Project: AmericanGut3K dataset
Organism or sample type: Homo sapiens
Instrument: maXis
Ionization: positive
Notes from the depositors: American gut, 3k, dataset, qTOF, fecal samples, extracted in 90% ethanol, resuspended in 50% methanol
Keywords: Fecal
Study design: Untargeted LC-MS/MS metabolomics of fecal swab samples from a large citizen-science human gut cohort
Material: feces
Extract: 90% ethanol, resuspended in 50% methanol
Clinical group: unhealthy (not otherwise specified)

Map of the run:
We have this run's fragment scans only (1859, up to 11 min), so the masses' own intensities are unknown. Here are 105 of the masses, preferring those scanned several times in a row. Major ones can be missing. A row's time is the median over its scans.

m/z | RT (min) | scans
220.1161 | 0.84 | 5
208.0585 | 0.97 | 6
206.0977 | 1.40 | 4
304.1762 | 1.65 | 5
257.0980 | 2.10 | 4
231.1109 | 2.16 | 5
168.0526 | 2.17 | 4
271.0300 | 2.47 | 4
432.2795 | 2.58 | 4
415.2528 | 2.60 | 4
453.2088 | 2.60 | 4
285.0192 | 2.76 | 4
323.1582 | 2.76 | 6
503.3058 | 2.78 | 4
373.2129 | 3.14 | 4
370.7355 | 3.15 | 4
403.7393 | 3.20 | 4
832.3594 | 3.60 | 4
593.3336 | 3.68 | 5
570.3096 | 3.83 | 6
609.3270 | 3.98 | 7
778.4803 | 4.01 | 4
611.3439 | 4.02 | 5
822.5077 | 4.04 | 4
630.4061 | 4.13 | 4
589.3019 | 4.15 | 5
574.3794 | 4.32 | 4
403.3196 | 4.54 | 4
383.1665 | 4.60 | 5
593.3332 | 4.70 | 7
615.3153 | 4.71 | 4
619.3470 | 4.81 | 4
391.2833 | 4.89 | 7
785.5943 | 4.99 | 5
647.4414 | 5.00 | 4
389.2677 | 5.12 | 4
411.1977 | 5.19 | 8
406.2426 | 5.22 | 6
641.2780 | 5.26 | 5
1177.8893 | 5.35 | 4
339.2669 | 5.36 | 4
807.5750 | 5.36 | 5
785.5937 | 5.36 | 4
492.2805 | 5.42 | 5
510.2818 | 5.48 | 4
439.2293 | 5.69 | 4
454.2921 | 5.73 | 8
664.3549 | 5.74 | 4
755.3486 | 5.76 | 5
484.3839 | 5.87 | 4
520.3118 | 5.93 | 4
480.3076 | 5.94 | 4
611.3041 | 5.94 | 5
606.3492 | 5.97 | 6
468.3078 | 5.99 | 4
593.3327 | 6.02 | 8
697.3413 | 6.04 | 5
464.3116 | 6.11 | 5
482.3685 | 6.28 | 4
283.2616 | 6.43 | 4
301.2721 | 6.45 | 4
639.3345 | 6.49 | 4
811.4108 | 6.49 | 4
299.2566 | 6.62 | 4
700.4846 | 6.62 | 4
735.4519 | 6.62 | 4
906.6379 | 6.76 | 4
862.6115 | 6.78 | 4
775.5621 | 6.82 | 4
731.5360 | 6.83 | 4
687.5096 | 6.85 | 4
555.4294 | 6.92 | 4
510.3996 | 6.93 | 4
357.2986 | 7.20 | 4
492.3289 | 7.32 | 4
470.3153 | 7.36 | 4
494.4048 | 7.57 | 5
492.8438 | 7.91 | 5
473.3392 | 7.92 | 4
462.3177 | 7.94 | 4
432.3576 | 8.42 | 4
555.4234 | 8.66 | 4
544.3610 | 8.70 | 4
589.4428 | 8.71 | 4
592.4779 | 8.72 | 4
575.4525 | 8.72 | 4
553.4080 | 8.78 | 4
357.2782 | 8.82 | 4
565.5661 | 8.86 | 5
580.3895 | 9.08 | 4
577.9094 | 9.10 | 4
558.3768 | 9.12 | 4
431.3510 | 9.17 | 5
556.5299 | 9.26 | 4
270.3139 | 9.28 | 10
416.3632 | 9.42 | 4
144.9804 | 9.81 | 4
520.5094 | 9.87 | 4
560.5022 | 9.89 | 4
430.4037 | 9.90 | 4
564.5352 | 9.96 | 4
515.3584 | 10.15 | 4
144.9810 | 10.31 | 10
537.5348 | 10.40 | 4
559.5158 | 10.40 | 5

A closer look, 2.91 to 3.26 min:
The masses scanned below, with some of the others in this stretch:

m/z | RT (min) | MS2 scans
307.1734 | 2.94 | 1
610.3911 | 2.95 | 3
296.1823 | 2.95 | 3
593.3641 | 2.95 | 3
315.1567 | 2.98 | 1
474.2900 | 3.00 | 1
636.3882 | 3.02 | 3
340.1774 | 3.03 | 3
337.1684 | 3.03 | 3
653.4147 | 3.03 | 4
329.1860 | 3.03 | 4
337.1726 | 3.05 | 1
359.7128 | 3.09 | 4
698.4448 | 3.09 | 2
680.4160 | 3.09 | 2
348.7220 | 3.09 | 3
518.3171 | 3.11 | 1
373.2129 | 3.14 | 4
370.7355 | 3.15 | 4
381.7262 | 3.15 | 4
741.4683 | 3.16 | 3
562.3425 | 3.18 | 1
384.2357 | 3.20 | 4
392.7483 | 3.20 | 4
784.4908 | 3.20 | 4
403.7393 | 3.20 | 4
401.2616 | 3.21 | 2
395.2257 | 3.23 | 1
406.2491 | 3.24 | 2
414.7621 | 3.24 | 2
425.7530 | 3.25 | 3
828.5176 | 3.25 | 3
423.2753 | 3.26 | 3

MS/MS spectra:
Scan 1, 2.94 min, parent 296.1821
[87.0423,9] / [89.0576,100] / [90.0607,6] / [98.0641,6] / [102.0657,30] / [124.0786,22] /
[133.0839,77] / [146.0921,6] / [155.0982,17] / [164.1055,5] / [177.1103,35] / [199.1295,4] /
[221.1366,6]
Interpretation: Ion formula probably C16H26NO4+. A better scan would help confirm this.
Fragment ions: 87.0423: C4H7O2+ | 164.1055: C10H14NO+ | 199.1295: C11H19O3+ (C5H7NO lost)

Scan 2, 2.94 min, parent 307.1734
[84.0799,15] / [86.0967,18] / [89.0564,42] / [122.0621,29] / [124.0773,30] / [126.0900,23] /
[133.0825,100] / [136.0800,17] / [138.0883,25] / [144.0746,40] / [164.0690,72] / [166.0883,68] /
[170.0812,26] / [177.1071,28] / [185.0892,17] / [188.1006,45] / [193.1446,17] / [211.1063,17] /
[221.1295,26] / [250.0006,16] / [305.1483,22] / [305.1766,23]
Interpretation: Small ions: 86.0967 C5H12N+, 84.0799 C5H10N+. Possible markers: 86.0967 (leucine or isoleucine immonium), 84.0799 (lysine or pipecolate immonium).

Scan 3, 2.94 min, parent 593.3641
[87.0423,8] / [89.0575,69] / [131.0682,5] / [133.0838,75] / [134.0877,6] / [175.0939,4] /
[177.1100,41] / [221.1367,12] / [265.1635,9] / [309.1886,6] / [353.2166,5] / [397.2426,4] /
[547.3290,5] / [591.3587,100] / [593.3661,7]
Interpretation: Small ions: 89.0575 C4H9O2+, 87.0423 C4H7O2+. Possible markers: 89.0575 (polyethylene glycol unit).

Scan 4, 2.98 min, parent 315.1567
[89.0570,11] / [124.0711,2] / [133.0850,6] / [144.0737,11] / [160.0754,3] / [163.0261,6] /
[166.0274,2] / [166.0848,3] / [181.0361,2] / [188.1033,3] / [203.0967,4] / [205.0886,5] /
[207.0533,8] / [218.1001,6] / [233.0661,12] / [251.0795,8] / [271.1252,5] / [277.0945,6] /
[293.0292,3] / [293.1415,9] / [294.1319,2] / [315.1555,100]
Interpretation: Ion formula probably C19H23O4+. A better scan would help confirm this.

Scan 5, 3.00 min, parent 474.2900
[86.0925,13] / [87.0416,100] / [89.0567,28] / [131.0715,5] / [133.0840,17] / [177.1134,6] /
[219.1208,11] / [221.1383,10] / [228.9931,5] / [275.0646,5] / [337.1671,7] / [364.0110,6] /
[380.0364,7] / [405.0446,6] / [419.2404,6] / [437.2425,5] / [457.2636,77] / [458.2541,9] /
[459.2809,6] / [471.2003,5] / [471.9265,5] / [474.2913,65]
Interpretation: Ion formula probably C20H44NO11+. Another ion of the same compound would help confirm this.
Fragment ions: 87.0416: C4H7O2+ | 133.0840: C6H13O3+ | 219.1208: C10H19O5+ | 457.2636: C20H41O11+ (NH3 lost) | 458.2541: C19H40NO11+ (CH4 lost) | 474.2913: C20H44NO11+ precursor

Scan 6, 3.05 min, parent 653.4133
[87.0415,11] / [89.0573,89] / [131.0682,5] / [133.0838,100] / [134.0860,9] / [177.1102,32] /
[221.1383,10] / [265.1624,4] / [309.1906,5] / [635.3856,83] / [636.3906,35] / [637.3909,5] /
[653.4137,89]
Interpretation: Small ions: 89.0573 C4H9O2+, 87.0415 C4H7O2+. Possible markers: 89.0573 (polyethylene glycol unit). Ranked ion formulas (unconfirmed): C31H61N2O12+, score 0.08.

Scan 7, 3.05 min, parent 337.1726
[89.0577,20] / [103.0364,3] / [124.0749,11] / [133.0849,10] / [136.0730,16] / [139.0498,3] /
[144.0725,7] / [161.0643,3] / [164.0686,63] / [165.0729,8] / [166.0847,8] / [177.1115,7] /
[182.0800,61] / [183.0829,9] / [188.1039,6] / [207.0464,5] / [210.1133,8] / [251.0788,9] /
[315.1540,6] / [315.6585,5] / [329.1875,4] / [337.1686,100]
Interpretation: Ion C17H25N2O5+, likely [M+H]+ of C17H24N2O5; structure open. A better scan would help confirm this.
Fragment ions: 103.0364: C4H7O3+ | 124.0749: C7H10NO+ | 136.0730: C8H10NO+ | 139.0498: C6H7N2O2+ | 164.0686: C9H10NO2+ | 166.0847: C9H12NO2+ | 182.0800: C9H12NO3+ | 188.1039: C12H14NO+ | 337.1686: C17H25N2O5+ precursor

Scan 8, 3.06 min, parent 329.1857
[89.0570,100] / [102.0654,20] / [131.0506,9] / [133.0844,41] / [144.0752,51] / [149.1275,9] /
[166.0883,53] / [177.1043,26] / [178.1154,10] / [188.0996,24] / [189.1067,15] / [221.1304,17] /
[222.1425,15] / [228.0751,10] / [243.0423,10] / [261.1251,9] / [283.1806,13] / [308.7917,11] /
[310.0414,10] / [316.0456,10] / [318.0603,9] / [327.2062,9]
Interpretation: Ion formula probably C19H25N2O3+. A better scan would help confirm this. Some main peaks are unassigned, so the spectrum may be mixed.

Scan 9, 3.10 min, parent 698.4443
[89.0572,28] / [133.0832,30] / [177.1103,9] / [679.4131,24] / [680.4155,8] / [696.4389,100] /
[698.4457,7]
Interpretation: [M+NH4]+ of C30H62O16; best candidate, uncertain: HO-PEG15-OH, OCCOCCOCCOCCOCCOCCOCCOCCOCCOCCOCCOCCOCCOCCOCCO. The selected precursor is its M+2 isotope peak.

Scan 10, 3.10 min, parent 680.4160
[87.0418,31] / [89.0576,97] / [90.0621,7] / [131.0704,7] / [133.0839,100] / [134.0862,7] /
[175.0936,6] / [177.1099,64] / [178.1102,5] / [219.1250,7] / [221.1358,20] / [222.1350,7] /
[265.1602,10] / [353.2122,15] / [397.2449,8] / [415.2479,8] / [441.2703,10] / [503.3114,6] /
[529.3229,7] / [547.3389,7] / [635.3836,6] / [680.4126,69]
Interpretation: Small ions: 89.0576 C4H9O2+, 87.0418 C4H7O2+. Possible markers: 89.0576 (polyethylene glycol unit). Ranked ion formulas (unconfirmed): C33H62NO13+, score 0.09.

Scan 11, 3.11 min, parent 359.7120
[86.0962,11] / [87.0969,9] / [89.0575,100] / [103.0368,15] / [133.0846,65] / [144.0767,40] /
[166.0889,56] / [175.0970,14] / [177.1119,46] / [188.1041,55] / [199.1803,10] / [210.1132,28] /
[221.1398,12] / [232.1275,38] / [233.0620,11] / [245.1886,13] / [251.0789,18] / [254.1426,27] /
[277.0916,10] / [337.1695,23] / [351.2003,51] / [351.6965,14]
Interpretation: Small ions: 103.0368 C4H7O3+, 89.0575 C4H9O2+, 86.0962 C5H12N+. Possible markers: 89.0575 (polyethylene glycol unit).

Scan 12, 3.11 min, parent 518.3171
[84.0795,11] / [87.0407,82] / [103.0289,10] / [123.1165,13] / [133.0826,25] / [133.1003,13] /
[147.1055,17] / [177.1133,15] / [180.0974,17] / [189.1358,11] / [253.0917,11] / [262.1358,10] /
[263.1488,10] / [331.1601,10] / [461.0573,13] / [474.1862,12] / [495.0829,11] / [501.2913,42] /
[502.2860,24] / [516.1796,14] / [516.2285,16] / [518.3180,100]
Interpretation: Ion formula probably C22H48NO12+. A better scan would help confirm this.

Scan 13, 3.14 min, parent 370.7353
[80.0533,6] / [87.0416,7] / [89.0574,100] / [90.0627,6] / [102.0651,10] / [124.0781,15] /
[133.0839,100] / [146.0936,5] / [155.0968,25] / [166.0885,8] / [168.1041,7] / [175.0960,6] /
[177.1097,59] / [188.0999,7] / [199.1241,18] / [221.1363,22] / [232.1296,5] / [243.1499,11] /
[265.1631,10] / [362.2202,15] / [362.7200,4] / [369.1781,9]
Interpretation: Small ions: 89.0574 C4H9O2+, 87.0416 C4H7O2+. Possible markers: 89.0574 (polyethylene glycol unit).

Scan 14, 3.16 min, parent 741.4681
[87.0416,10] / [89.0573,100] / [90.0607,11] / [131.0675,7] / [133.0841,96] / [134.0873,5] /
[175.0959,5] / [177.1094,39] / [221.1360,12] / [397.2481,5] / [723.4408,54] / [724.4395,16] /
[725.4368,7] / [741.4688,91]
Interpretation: Neutral losses: NH3 to 724.4395. Small ions: 89.0573 C4H9O2+, 87.0416 C4H7O2+. Possible markers: 89.0573 (polyethylene glycol unit).

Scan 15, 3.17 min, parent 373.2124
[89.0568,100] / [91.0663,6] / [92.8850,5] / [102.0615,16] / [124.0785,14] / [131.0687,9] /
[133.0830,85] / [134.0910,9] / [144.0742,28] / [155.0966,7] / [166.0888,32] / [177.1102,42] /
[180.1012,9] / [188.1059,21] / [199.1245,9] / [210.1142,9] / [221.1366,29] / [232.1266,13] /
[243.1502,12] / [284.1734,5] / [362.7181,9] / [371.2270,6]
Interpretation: Reads as magnesium adduct ion (MgC11H33N4O8+).

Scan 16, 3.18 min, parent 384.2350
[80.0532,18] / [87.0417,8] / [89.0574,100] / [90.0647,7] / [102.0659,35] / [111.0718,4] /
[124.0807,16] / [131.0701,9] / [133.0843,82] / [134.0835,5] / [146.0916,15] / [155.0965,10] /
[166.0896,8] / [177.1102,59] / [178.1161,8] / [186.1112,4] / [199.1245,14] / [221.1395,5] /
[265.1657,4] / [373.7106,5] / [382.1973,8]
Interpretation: Ion formula probably C20H34NO6+. A better scan would help confirm this.
Fragment ions: 87.0417: C4H7O2+ | 89.0574: C4H9O2+ | 131.0701: C6H11O3+ | 133.0843: C6H13O3+ | 177.1102: C8H17O4+ | 186.1112: C9H16NO3+

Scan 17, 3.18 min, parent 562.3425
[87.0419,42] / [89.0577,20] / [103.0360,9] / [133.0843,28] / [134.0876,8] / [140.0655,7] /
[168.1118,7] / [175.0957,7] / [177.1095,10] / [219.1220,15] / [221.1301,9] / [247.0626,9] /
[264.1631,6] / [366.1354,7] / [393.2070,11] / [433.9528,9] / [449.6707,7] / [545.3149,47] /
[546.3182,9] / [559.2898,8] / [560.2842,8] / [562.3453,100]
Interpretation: Neutral losses: NH3 to 545.3149. Small ions: 89.0577 C4H9O2+, 87.0419 C4H7O2+. Possible markers: 89.0577 (polyethylene glycol unit). Ranked ion formulas (unconfirmed): C28H49N3NaO7+, score 0.09.

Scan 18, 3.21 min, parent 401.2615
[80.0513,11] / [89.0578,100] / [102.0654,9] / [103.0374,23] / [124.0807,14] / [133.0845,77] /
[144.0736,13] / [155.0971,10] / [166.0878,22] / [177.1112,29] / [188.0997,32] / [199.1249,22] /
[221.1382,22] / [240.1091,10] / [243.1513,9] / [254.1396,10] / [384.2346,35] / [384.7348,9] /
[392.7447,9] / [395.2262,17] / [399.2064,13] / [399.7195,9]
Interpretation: Ion formula probably C20H37N2O6+. A better scan would help confirm this.
Fragment ions: 89.0578: C4H9O2+ | 103.0374: C4H7O3+ | 133.0845: C6H13O3+ | 177.1112: C8H17O4+ | 384.2346: C20H34NO6+ (NH3 lost)

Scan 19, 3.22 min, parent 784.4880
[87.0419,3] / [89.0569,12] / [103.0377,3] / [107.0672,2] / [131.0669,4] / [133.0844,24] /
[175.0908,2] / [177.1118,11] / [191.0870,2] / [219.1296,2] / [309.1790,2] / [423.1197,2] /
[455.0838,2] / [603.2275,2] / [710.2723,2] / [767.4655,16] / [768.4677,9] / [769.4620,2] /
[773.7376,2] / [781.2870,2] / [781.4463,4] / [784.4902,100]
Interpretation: Ion formula probably C34H74NO18+. A better scan would help confirm this.

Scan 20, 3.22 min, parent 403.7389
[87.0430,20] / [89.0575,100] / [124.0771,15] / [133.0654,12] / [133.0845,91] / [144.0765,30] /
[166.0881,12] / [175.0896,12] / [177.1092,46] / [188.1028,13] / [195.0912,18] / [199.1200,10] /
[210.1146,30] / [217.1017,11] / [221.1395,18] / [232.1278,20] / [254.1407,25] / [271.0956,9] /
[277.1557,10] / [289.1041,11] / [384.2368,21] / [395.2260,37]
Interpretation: Small ions: 89.0575 C4H9O2+, 87.0430 C4H7O2+. Possible markers: 89.0575 (polyethylene glycol unit).

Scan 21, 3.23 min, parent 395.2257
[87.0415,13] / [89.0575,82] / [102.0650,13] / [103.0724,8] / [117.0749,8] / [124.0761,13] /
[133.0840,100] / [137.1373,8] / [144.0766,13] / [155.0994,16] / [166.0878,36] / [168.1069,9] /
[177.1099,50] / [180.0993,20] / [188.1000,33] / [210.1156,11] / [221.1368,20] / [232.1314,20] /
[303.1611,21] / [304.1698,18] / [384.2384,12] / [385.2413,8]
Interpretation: Small ions: 124.0761 C7H10NO+, 89.0575 C4H9O2+. Possible markers: 89.0575 (polyethylene glycol unit).

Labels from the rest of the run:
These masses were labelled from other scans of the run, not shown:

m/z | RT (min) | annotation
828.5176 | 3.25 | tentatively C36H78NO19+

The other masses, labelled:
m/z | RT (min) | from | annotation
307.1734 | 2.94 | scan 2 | unlabelled
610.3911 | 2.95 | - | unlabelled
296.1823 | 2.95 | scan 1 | tentatively C16H26NO4+
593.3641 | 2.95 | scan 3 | unlabelled
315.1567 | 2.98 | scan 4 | tentatively C19H23O4+
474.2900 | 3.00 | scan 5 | tentatively C20H44NO11+
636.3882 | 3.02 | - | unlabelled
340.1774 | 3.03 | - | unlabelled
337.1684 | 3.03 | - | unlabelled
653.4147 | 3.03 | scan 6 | unlabelled
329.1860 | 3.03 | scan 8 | tentatively C19H25N2O3+ (the spectrum may be mixed)
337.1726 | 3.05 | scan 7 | probably C17H24N2O5 [M+H]+
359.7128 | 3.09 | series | probably a PEG-type polymer or detergent, one of a series 44.026 Da apart in neutral mass
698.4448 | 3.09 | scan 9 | perhaps an isotope peak of C30H66NO16+
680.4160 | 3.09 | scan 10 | unlabelled
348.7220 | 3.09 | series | probably a PEG-type polymer or detergent, one of a series 44.026 Da apart in neutral mass
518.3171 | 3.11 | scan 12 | tentatively C22H48NO12+
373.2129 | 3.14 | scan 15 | probably a magnesium adduct ion
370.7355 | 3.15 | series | probably a PEG-type polymer or detergent, one of a series 44.026 Da apart in neutral mass
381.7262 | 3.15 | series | probably a PEG-type polymer or detergent, one of a series 44.026 Da apart in neutral mass
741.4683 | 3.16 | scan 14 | unlabelled
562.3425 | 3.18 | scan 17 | unlabelled
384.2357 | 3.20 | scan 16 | tentatively C20H34NO6+
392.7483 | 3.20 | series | probably a PEG-type polymer or detergent, one of a series 44.026 Da apart in neutral mass
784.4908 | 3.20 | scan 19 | tentatively C34H74NO18+
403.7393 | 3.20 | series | probably a PEG-type polymer or detergent, one of a series 44.026 Da apart in neutral mass
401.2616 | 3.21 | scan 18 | tentatively C20H37N2O6+
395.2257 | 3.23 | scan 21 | unlabelled
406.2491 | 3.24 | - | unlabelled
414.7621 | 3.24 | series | probably a PEG-type polymer or detergent, one of a series 44.026 Da apart in neutral mass
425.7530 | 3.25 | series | probably a PEG-type polymer or detergent, one of a series 44.026 Da apart in neutral mass
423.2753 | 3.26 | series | probably a PEG-type polymer or detergent, one of a series 44.026 Da apart in neutral mass